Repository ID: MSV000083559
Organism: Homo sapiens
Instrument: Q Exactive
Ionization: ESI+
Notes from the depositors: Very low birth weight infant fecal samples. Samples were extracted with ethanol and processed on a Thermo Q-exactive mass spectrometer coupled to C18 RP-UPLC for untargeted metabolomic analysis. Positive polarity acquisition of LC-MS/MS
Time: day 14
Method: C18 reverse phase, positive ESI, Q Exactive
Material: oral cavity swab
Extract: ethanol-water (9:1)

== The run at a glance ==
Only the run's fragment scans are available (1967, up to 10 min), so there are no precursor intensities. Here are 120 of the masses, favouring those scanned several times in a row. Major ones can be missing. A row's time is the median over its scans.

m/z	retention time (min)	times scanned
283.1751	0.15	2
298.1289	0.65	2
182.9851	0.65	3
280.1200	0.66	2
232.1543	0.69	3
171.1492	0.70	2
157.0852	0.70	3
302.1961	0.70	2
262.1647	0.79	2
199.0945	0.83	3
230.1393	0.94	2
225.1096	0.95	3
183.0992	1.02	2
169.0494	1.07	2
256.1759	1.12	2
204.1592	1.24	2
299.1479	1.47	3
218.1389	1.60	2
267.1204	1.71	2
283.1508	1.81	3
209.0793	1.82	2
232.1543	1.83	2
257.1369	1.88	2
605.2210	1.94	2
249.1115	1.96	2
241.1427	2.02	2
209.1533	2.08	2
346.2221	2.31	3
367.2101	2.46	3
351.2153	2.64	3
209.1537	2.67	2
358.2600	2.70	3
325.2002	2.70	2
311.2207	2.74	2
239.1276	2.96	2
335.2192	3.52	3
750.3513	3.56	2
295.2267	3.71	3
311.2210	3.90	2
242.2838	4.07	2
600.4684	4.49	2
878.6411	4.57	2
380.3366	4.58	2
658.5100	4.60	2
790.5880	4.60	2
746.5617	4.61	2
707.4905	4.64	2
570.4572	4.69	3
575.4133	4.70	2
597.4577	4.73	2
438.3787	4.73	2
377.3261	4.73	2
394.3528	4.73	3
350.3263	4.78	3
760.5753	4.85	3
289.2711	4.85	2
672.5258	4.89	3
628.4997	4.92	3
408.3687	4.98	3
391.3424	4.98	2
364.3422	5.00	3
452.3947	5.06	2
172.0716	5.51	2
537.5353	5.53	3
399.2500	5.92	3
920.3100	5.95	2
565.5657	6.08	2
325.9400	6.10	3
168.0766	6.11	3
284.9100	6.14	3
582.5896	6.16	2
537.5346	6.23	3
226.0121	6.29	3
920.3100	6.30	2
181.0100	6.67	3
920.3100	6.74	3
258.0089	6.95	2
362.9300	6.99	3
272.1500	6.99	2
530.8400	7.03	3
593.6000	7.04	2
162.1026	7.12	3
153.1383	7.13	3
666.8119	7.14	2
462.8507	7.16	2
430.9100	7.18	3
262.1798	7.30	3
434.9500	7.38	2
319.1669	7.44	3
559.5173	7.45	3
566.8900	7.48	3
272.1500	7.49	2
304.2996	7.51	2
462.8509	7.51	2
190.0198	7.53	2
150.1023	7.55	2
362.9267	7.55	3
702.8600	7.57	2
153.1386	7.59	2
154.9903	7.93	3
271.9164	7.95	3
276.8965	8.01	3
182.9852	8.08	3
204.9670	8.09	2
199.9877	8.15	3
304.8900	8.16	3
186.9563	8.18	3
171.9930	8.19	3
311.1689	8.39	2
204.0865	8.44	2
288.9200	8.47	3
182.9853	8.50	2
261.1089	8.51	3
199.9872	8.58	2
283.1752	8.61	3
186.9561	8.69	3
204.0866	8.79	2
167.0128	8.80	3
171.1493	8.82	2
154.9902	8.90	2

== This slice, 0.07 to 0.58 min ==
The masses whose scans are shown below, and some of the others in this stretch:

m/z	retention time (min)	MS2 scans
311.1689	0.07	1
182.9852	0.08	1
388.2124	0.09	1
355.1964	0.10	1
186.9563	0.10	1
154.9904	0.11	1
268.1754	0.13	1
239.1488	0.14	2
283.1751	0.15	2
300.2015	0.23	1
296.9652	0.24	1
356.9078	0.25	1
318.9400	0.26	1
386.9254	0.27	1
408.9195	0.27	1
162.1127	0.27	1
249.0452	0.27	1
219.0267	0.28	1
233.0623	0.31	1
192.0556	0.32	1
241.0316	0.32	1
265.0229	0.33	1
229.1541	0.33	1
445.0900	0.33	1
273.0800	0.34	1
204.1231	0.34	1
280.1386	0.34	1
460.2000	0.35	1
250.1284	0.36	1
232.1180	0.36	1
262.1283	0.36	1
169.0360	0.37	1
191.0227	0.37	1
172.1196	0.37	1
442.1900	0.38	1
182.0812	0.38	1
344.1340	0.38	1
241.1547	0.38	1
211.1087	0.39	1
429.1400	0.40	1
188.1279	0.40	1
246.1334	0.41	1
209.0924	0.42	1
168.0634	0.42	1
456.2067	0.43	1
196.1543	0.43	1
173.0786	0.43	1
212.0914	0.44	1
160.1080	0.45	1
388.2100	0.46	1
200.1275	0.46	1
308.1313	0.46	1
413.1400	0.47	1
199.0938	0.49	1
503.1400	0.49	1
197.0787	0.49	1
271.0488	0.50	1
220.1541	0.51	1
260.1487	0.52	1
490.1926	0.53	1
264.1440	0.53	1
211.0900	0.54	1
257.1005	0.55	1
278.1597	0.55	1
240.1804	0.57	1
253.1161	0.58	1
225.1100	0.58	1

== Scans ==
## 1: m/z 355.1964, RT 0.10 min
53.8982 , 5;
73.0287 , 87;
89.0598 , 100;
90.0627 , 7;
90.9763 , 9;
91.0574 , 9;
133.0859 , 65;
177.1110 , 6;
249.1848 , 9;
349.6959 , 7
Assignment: C15H31O9+; most likely C15H30O9 as [M+H]+. No structure assigned.
Candidates for C15H30O9 [M+H]+, with the chance of each: 0.22 O=COCCOCCOCCOCCOCCOCCOCCO (in silico); 0.78 not listed
Assigned peaks: 73.0287 C3H5O2+; 89.0598 C4H9O2+; 133.0859 C6H13O3+; 177.1110 C8H17O4+ (C7H14O5 lost)

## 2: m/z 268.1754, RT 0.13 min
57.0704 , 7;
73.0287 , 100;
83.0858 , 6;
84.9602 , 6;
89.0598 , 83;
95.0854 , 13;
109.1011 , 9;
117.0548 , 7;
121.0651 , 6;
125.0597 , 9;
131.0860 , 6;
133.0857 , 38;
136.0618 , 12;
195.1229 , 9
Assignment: C11H26NO6+; most likely C11H22O6 as [M+NH4]+. No structure assigned.
Candidates for C11H22O6 [M+NH4]+, with the chance of each: 0.10 CCOCCOCCOCCOCCOC=O (in silico); 0.09 3-[2-[2-[2-(2-hydroxyethoxy)ethoxy]ethoxy]ethoxy]propanal, O=CCCOCCOCCOCCOCCO; 0.04 2-[2-[2-[2-(oxiran-2-ylmethoxy)ethoxy]ethoxy]ethoxy]ethanol, OCCOCCOCCOCCOCC1CO1; 0.77 not listed
Assigned peaks: 57.0704 C4H9+; 73.0287 C3H5O2+; 83.0858 C6H11+; 89.0598 C4H9O2+ (C7H17NO4 lost); 95.0854 C7H11+; 109.1011 C8H13+; 117.0548 C5H9O3+; 121.0651 C8H9O+; 125.0597 C7H9O2+; 131.0860 C10H11+; 133.0857 C6H13O3+ (C5H13NO3 lost); 195.1229 C8H19O5+ (C3H7NO lost)

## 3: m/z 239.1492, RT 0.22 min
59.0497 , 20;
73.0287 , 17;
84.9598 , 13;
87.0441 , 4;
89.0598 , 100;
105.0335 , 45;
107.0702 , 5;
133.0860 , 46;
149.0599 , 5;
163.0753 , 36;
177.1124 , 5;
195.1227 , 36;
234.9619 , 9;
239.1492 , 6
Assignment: Composition C10H23O6+; not identified further. Likely class: Organooxygen compounds. May be an in-source fragment.
Assigned peaks: 59.0497 C3H7O+ (C7H16O5 lost); 73.0287 C3H5O2+; 87.0441 C4H7O2+; 89.0598 C4H9O2+ (C6H14O4 lost); 105.0335 C7H5O+; 107.0702 C4H11O3+ (C6H12O3 lost); 133.0860 C6H13O3+ (C4H10O3 lost); 177.1124 C8H17O4+ (C2H6O2 lost); 195.1227 C8H19O5+ (C2H4O lost); 239.1492 precursor

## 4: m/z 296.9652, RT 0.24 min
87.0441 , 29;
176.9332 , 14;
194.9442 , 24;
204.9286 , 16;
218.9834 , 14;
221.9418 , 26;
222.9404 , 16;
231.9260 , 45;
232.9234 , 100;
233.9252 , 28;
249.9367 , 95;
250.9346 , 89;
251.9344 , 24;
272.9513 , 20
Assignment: Reads as inorganic or metal-containing ion.

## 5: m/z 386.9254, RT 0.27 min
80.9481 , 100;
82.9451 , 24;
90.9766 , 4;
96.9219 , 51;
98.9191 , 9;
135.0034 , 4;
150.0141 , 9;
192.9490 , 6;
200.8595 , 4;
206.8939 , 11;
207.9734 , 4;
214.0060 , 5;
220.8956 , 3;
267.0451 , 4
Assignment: Reads as inorganic or metal-containing ion.

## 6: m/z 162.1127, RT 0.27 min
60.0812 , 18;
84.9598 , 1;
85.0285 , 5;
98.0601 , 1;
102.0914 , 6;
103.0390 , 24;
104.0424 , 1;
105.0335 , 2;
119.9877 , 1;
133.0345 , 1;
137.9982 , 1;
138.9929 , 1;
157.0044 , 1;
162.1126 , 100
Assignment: Composition C7H16NO3+; not identified further.
Assigned peaks: 60.0812 C3H10N+ (C4H6O3 lost); 85.0285 C4H5O2+; 102.0914 C5H12NO+ (C2H4O2 lost); 103.0390 C4H7O3+ (C3H9N lost); 162.1126 precursor

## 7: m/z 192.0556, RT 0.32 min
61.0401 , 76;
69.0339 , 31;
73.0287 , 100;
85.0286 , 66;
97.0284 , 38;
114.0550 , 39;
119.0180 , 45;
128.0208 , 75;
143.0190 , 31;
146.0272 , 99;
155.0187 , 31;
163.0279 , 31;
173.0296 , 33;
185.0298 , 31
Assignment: Low-mass fragments fit 114.0550 C5H8NO2+, 73.0287 C3H5O2+, 69.0339 C4H5O+.

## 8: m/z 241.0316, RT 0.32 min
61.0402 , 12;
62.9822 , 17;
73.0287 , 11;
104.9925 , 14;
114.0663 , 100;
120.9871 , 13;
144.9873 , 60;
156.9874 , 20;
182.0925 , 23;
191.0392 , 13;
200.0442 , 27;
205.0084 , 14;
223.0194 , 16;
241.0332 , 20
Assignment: Low-mass fragments fit 73.0287 C3H5O2+.

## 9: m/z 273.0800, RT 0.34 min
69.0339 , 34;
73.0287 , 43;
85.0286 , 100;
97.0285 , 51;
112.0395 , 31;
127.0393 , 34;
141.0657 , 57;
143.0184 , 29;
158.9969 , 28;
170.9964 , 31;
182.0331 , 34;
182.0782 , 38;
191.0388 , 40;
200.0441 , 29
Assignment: Low-mass fragments fit 85.0286 C4H5O2+, 73.0287 C3H5O2+, 69.0339 C4H5O+.

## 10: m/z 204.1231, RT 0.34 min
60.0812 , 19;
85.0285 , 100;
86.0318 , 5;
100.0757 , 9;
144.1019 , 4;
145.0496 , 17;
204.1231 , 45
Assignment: Level 2: Acetylcarnitine | C9H18NO4 | [M]+ | CC(=O)OC(CC(=O)O)C[N+](C)(C)C.
Assigned peaks: 60.0812 C3H10N+ protonated trimethylamine; 85.0285 C4H5O2+ acylcarnitine marker; 144.1019 C7H14NO2+ (C2H4O2 lost); 145.0496 C6H9O4+ from *CC(CC(=O)O)OC(C)=O; 204.1231 precursor

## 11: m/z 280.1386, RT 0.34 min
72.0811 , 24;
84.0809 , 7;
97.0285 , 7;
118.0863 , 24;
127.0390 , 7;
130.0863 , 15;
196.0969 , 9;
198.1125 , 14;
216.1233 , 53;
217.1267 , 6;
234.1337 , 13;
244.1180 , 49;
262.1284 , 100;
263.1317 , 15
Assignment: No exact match. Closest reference: a known compound, CC(C)CC(NC(C=O)C(O)C(O)C(O)CO)C(=O)O ([M+H]+ 294.1547), shifted by -14.0157 (-CH2). Formula C11H21NO7, [M+H]+. The formula is firmer than the structure.
Assigned peaks: 72.0811 C4H10N+; 97.0285 C5H5O2+; 118.0863 C5H12NO2+ (C6H10O5 lost); 127.0390 C6H7O3+; 196.0969 C10H14NO3+; 198.1125 C10H16NO3+; 216.1233 C10H18NO4+ (CH2O2 + H2O lost); 234.1337 C10H20NO5+ (CH2O2 lost); 244.1180 C11H18NO5+ (2 H2O lost); 262.1284 C11H20NO6+ (H2O lost)

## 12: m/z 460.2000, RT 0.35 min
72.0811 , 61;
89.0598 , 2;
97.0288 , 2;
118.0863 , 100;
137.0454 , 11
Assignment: Candidate ion formulas, none certain: C17H34NO13+ 0.27; C21H34NO8S+ 0.13. Low-mass fragments fit 118.0863 C5H12NO2+, 72.0811 C4H10N+.

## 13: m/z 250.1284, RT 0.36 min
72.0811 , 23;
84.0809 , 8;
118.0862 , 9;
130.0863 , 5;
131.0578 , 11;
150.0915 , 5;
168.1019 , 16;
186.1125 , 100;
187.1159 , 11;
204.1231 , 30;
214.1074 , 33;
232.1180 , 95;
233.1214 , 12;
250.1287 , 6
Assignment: C10H20NO6+; most likely C10H19NO6 as [M+H]+. No structure assigned.
Candidates for C10H19NO6 [M+H]+, with the chance of each: 0.14 CC(C)C(NCC1(O)OCC(O)C1O)C(=O)O (in silico); 0.13 CC(C)C(NCC(=O)C(O)C(O)CO)C(=O)O; 0.04 O=C(O)CCCCNCC1(O)OCC(O)C1O; 0.69 not listed
Assigned peaks: 72.0811 C4H10N+ (C6H10O6 lost); 84.0809 C5H10N+ (C5H10O6 lost); 118.0862 C5H12NO2+ (C5H8O4 lost); 130.0863 C6H12NO2+ (C4H8O4 lost); 150.0915 C9H12NO+; 168.1019 C9H14NO2+; 186.1125 C9H16NO3+ (CH2O2 + H2O lost); 204.1231 C9H18NO4+ (CH2O2 lost); 214.1074 C10H16NO4+ (2 H2O lost); 232.1180 C10H18NO5+ (H2O lost); 250.1287 precursor

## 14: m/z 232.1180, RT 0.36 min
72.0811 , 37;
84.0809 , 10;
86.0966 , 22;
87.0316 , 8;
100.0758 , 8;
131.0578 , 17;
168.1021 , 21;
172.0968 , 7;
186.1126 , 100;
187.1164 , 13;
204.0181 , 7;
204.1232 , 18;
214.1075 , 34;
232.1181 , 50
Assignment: Appears at about the same time as scan 13, and the two masses fit one molecule, C10H19NO6, as [M+H]+ there and [M+H-H2O]+ here. So this ion is probably C10H18NO5+.
Assigned peaks: 72.0811 C4H10N+ (C6H8O5 lost); 84.0809 C5H10N+ (C5H8O5 lost); 86.0966 C5H12N+ (C5H6O5 lost); 100.0758 C5H10NO+ (C5H8O4 lost); 168.1021 C9H14NO2+ (CH2O2 + H2O lost); 172.0968 C8H14NO3+ (C2H4O2 lost); 186.1126 C9H16NO3+ (CH2O2 lost); 204.1232 C9H18NO4+ (CO lost); 214.1075 C10H16NO4+ (H2O lost); 232.1181 precursor

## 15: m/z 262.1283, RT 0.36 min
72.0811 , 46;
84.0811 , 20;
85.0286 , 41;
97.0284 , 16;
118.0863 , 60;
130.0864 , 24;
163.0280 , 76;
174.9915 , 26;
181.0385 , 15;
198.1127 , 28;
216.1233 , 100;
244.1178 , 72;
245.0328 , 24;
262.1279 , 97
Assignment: Elutes with scan 11, and together they fit one molecule, C11H21NO7, as [M+H]+ there and [M+H-H2O]+ here. From this scan alone: [M+H]+ of CAR 4:1;O2, C11H19NO6 (rule-based lipid annotation).
Assigned peaks: 72.0811 C4H10N+ (C7H10O6 lost); 84.0811 C5H10N+ (C6H10O6 lost); 85.0286 C4H5O2+ (C7H15NO4 lost); 97.0284 C5H5O2+ (C6H15NO4 lost); 118.0863 C5H12NO2+ (C6H8O4 lost); 130.0864 C6H12NO2+ (C5H8O4 lost); 198.1127 C10H16NO3+ (CH2O2 + H2O lost); 216.1233 C10H18NO4+ (CH2O2 lost); 244.1178 C11H18NO5+ (H2O lost); 262.1279 precursor

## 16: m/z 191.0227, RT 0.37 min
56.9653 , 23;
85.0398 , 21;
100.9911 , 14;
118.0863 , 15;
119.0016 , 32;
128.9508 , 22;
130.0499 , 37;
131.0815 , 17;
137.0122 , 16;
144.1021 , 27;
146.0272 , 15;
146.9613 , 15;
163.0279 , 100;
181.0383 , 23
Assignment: Probably not a sample metabolite as such: calcium adduct ion, CaC5H11O5+.

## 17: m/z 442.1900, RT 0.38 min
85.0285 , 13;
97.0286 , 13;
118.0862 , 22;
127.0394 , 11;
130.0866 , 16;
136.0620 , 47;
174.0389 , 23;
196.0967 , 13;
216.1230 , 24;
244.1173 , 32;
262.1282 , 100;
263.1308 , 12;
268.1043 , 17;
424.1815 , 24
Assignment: C17H32NO12+; most likely C17H31NO12 as [M+H]+. No structure assigned.
Assigned peaks: 85.0285 C4H5O2+; 97.0286 C5H5O2+; 118.0862 C5H12NO2+; 127.0394 C6H7O3+; 130.0866 C6H12NO2+; 174.0389 C6H8NO5+; 196.0967 C10H14NO3+; 216.1230 C10H18NO4+; 244.1173 C11H18NO5+ (C6H14O7 lost); 262.1282 C11H20NO6+ (C6H12O6 lost); 268.1043 C9H18NO8+ (C8H14O4 lost); 424.1815 C17H30NO11+ (H2O lost)

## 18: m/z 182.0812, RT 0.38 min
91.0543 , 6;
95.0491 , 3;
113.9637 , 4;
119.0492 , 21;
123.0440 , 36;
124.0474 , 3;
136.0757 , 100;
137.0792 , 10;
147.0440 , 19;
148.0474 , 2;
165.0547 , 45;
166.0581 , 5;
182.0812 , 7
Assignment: Neutral formula C9H11NO3 ([M+H]+); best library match Tyrosine, SMILES c1cc(CC(N)C(=O)O)ccc1O.
Assigned peaks: 91.0543 C7H7+ (C2H5NO3 lost); 95.0491 C6H7O+ (C3H5NO2 lost); 119.0492 C8H7O+ (CH5NO2 lost); 123.0440 C7H7O2+ (C2H5NO lost); 136.0757 C8H10NO+ (CH2O2 lost); 147.0440 C9H7O2+ (H2O + NH3 lost); 165.0547 C9H9O3+ (NH3 lost); 182.0812 precursor

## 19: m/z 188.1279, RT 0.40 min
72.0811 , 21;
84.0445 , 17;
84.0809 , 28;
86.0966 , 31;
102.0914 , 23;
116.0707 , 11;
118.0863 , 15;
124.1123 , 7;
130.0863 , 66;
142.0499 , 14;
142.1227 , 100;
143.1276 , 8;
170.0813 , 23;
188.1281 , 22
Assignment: C9H18NO3+; most likely C9H17NO3 as [M+H]+. No structure assigned. Likely class: Carboxylic acids and derivatives.
Candidates for C9H17NO3 [M+H]+, with the chance of each: 0.43 3-methyl-2-(3-oxobutylamino)butanoic acid, CC(=O)CCNC(C(=O)O)C(C)C; 0.06 CC(=O)CC(C)NC(C)(C)C(=O)O; 0.03 CCC(NC(C)CC(C)=O)C(=O)O (in silico); 0.48 not listed
Assigned peaks: 72.0811 C4H10N+ (C5H8O3 lost); 84.0445 C4H6NO+ (C5H12O2 lost); 84.0809 C5H10N+ (C4H8O3 lost); 86.0966 C5H12N+ (C4H6O3 lost); 102.0914 C5H12NO+ (C4H6O2 lost); 116.0707 C5H10NO2+ (C4H8O lost); 118.0863 C5H12NO2+ (C4H6O lost); 124.1123 C8H14N+ (CH2O2 + H2O lost); 130.0863 C6H12NO2+ (C3H6O lost); 142.1227 C8H16NO+ (CH2O2 lost); 188.1281 precursor

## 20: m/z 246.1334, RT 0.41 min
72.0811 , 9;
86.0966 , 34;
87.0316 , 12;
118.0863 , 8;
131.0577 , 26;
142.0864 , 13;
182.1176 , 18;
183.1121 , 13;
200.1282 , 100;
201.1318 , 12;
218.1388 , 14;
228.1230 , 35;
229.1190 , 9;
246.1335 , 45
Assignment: Composition C11H20NO5+; not identified further.
Assigned peaks: 72.0811 C4H10N+ (C7H10O5 lost); 86.0966 C5H12N+ (C6H8O5 lost); 118.0863 C5H12NO2+ (C6H8O3 lost); 142.0864 C7H12NO2+ (C4H8O3 lost); 182.1176 C10H16NO2+ (CH2O2 + H2O lost); 200.1282 C10H18NO3+ (CH2O2 lost); 218.1388 C10H20NO4+ (CO lost); 228.1230 C11H18NO4+ (H2O lost); 246.1335 precursor

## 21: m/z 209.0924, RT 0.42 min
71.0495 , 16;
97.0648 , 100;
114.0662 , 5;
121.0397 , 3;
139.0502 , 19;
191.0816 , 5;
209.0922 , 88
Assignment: Composition C10H13N2O3+; not identified further.
Assigned peaks: 71.0495 C4H7O+ (C6H6N2O2 lost); 97.0648 C6H9O+ (C4H4N2O2 lost); 139.0502 C6H7N2O2+ (C4H6O lost); 191.0816 C10H11N2O2+ (H2O lost); 209.0922 precursor

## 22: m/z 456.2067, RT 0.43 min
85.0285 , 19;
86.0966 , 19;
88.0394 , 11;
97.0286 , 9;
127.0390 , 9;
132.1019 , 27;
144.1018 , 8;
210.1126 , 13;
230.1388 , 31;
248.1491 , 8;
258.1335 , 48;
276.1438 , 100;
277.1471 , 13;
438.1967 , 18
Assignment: C18H34NO12+; most likely C18H33NO12 as [M+H]+. No structure assigned.
Candidates for C18H33NO12 [M+H]+, with the chance of each: 0.23 CC(C)CC(NCC1(O)OCC(O)C(OC2OC(CO)C(O)C(O)C2O)C1O)C(=O)O; 0.13 CC(C)CC(NCC1(O)OC(CO)C(OC2OC(CO)C(O)C(O)C2O)C1O)C(=O)O; 0.64 not listed
Assigned peaks: 85.0285 C4H5O2+; 86.0966 C5H12N+; 88.0394 C3H6NO2+; 97.0286 C5H5O2+; 127.0390 C6H7O3+; 132.1019 C6H14NO2+; 144.1018 C7H14NO2+; 210.1126 C11H16NO3+; 230.1388 C11H20NO4+; 248.1491 C11H22NO5+; 258.1335 C12H20NO5+ (C6H14O7 lost); 276.1438 C12H22NO6+ (C6H12O6 lost); 438.1967 C18H32NO11+ (H2O lost)

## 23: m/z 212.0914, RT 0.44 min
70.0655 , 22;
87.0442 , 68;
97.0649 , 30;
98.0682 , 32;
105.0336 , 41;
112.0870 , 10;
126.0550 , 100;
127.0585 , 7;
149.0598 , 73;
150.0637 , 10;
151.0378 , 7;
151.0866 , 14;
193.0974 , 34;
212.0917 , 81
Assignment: Composition C10H14NO4+; not identified further.
Candidates for C10H13NO4 [M+H]+, with the chance of each: 0.26 4-(3-hydroxy-2-methyl-4-oxo-1-pyridinyl)butanoic acid, Cc1c(O)c(=O)ccn1CCCC(=O)O; 0.74 not listed
Assigned peaks: 70.0655 C4H8N+ (C6H6O4 lost); 87.0442 C4H7O2+ (C6H7NO2 lost); 97.0649 C6H9O+ (C4H5NO3 lost); 105.0336 C7H5O+ (C3H9NO3 lost); 126.0550 C6H8NO2+ (C4H6O2 lost); 149.0598 C9H9O2+ (CH5NO2 lost); 212.0917 precursor

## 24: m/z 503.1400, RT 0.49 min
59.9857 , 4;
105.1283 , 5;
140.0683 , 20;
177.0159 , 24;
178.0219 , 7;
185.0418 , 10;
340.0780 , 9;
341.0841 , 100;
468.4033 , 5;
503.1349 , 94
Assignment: C19H28NaO14+; most likely C19H28O14 as [M+Na]+. No structure assigned.
Candidates for C19H28O14 [M+Na]+, with the chance of each: 0.11 COc1cc(O)cc(OC2OC(CO)C(O)C(O)C2O)c1OC1OC(CO)C(O)C(O)C1O (in silico); 0.04 COc1c(OC2OC(CO)C(O)C(O)C2O)ccc(OC2OC(CO)C(O)C(O)C2O)c1O (in silico); 0.04 COc1cc(OC2OC(CO)C(O)C(O)C2O)cc(O)c1OC1OC(CO)C(O)C(O)C1O (in silico); 0.81 not listed
Assigned peaks: 177.0159 C7H6NaO4+; 185.0418 C6H10NaO5+; 341.0841 C13H18NaO9+ (C6H10O5 lost); 503.1349 precursor

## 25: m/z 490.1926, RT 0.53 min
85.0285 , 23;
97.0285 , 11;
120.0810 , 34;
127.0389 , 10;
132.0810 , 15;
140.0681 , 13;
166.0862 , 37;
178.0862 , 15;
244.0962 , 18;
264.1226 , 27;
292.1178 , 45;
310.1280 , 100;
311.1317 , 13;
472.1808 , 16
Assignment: C21H32NO12+; most likely C21H31NO12 as [M+H]+. No structure assigned.
Candidates for C21H31NO12 [M+H]+, with the chance of each: 0.24 O=C(O)C(Cc1ccccc1)NCC1(O)OCC(O)C(OC2OC(CO)C(O)C(O)C2O)C1O; 0.06 O=C(O)C(Cc1ccccc1)NCC1(O)OC(CO)C(OC2OC(CO)C(O)C(O)C2O)C1O (in silico); 0.70 not listed
Assigned peaks: 85.0285 C4H5O2+; 97.0285 C5H5O2+; 120.0810 C8H10N+; 127.0389 C6H7O3+; 132.0810 C9H10N+; 166.0862 C9H12NO2+; 178.0862 C10H12NO2+; 244.0962 C14H14NO3+; 264.1226 C14H18NO4+; 292.1178 C15H18NO5+ (C6H14O7 lost); 310.1280 C15H20NO6+ (C6H12O6 lost); 472.1808 C21H30NO11+ (H2O lost)

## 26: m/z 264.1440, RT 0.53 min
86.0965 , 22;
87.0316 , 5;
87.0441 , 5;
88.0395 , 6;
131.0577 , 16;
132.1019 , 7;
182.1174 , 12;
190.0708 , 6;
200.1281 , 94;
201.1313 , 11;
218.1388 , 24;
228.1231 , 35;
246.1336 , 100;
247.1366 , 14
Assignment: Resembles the [M+H]+ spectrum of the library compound (CC(C)CC(NC(C=O)C(O)C(O)C(O)CO)C(=O)O, m/z 294.1547); the precursor differs by -CH2O. That gives C11H21NO6 ([M+H]+). The scaffold is a hypothesis.
Assigned peaks: 86.0965 C5H12N+ (C6H10O6 lost); 87.0441 C4H7O2+ (C7H15NO4 lost); 88.0395 C3H6NO2+ (C8H16O4 lost); 132.1019 C6H14NO2+ (C5H8O4 lost); 182.1174 C10H16NO2+; 190.0708 C7H12NO5+ (C4H10O lost); 200.1281 C10H18NO3+ (CH2O2 + H2O lost); 218.1388 C10H20NO4+ (CH2O2 lost); 228.1231 C11H18NO4+ (2 H2O lost); 246.1336 C11H20NO5+ (H2O lost)

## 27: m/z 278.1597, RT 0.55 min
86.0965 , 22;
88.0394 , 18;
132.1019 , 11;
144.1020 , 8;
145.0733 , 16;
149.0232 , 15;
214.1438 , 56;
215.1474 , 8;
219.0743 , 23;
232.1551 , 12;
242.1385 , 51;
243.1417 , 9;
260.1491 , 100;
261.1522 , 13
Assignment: C12H24NO6+; most likely C12H23NO6 as [M+H]+. No structure assigned.
Assigned peaks: 86.0965 C5H12N+ (C7H12O6 lost); 88.0394 C3H6NO2+ (C9H18O4 lost); 132.1019 C6H14NO2+ (C6H10O4 lost); 144.1020 C7H14NO2+ (C5H10O4 lost); 149.0232 C8H5O3+; 214.1438 C11H20NO3+ (CH2O2 + H2O lost); 232.1551 C11H22NO4+ (CH2O2 lost); 242.1385 C12H20NO4+ (2 H2O lost); 260.1491 C12H22NO5+ (H2O lost)

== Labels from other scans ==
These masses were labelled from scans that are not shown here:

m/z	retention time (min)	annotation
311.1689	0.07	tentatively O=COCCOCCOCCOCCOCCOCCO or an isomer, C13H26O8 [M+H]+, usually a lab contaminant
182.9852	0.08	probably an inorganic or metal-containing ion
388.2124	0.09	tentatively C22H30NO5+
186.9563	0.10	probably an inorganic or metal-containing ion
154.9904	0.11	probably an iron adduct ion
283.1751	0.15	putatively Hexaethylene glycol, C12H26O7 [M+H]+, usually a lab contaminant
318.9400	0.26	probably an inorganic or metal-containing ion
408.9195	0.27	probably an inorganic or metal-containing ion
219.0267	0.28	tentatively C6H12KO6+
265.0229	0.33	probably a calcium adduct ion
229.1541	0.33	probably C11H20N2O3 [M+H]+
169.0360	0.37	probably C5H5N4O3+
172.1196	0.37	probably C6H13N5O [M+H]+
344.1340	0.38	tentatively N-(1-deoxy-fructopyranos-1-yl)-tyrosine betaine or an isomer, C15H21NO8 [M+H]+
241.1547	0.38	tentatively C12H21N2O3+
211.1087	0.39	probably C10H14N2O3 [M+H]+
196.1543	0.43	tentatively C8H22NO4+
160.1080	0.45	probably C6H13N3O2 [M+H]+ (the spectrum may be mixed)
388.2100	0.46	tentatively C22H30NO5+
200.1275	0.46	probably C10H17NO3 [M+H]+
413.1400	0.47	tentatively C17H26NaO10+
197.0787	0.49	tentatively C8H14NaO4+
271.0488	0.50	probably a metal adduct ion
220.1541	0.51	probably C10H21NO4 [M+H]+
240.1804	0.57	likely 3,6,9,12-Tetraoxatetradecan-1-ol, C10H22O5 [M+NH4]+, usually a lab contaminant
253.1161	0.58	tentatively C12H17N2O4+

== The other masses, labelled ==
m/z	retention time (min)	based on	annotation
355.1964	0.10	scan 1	probably C15H30O9 [M+H]+
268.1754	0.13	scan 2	probably C11H22O6 [M+NH4]+
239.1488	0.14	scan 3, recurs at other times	C10H23O6+ (perhaps background, or a peak's tail)
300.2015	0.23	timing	probably [M+NH4]+ of the molecule that gives 283.1751 (putatively Hexaethylene glycol), usually a lab contaminant
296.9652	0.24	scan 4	probably an inorganic or metal-containing ion
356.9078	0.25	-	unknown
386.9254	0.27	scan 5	probably an inorganic or metal-containing ion
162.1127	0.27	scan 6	C7H16NO3+
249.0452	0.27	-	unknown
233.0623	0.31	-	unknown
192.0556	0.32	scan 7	unknown
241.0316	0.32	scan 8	unknown
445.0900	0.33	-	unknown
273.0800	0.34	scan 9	unknown
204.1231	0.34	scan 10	putatively Acetylcarnitine, C9H18NO4 [M]+
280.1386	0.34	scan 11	probably C11H21NO7 [M+H]+
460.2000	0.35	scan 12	unknown
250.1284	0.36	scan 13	probably C10H19NO6 [M+H]+
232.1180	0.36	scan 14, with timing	probably [M+H-H2O]+ of the molecule that gives 250.1284 (C10H19NO6)
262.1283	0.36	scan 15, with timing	CAR 4:1;O2, C11H19NO6 [M+H]+, though it may just be [M+H-H2O]+ of the molecule that gives 280.1386 (C11H21NO7)
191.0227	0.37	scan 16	probably a calcium adduct ion
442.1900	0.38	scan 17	probably C17H31NO12 [M+H]+
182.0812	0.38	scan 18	putatively Tyrosine, C9H11NO3 [M+H]+
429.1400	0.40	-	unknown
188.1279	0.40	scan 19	probably C9H17NO3 [M+H]+
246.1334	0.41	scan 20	C11H20NO5+
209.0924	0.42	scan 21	C10H13N2O3+
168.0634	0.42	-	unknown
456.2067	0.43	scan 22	probably C18H33NO12 [M+H]+
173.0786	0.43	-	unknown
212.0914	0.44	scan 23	C10H14NO4+
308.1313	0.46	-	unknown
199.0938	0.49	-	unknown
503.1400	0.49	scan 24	probably C19H28O14 [M+Na]+
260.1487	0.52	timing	probably [M+H-H2O]+ of the molecule that gives 278.1597 (C12H23NO6)
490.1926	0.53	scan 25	probably C21H31NO12 [M+H]+
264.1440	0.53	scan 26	probably C11H21NO6 [M+H]+
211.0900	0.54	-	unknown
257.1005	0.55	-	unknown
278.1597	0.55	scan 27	probably C12H23NO6 [M+H]+
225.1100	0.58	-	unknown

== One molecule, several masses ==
- At 0.15 min, 2 masses probably come from one molecule, putatively Hexaethylene glycol (C12H26O7), usually a lab contaminant: 283.1751 [M+H]+ and 300.2015 [M+NH4]+.
- At 0.36 min, 2 masses probably come from one molecule, C10H19NO6: 250.1284 [M+H]+ and 232.1180 [M+H-H2O]+.
- At 0.55 min, 2 masses probably come from one molecule, C12H23NO6: 278.1597 [M+H]+ and 260.1487 [M+H-H2O]+.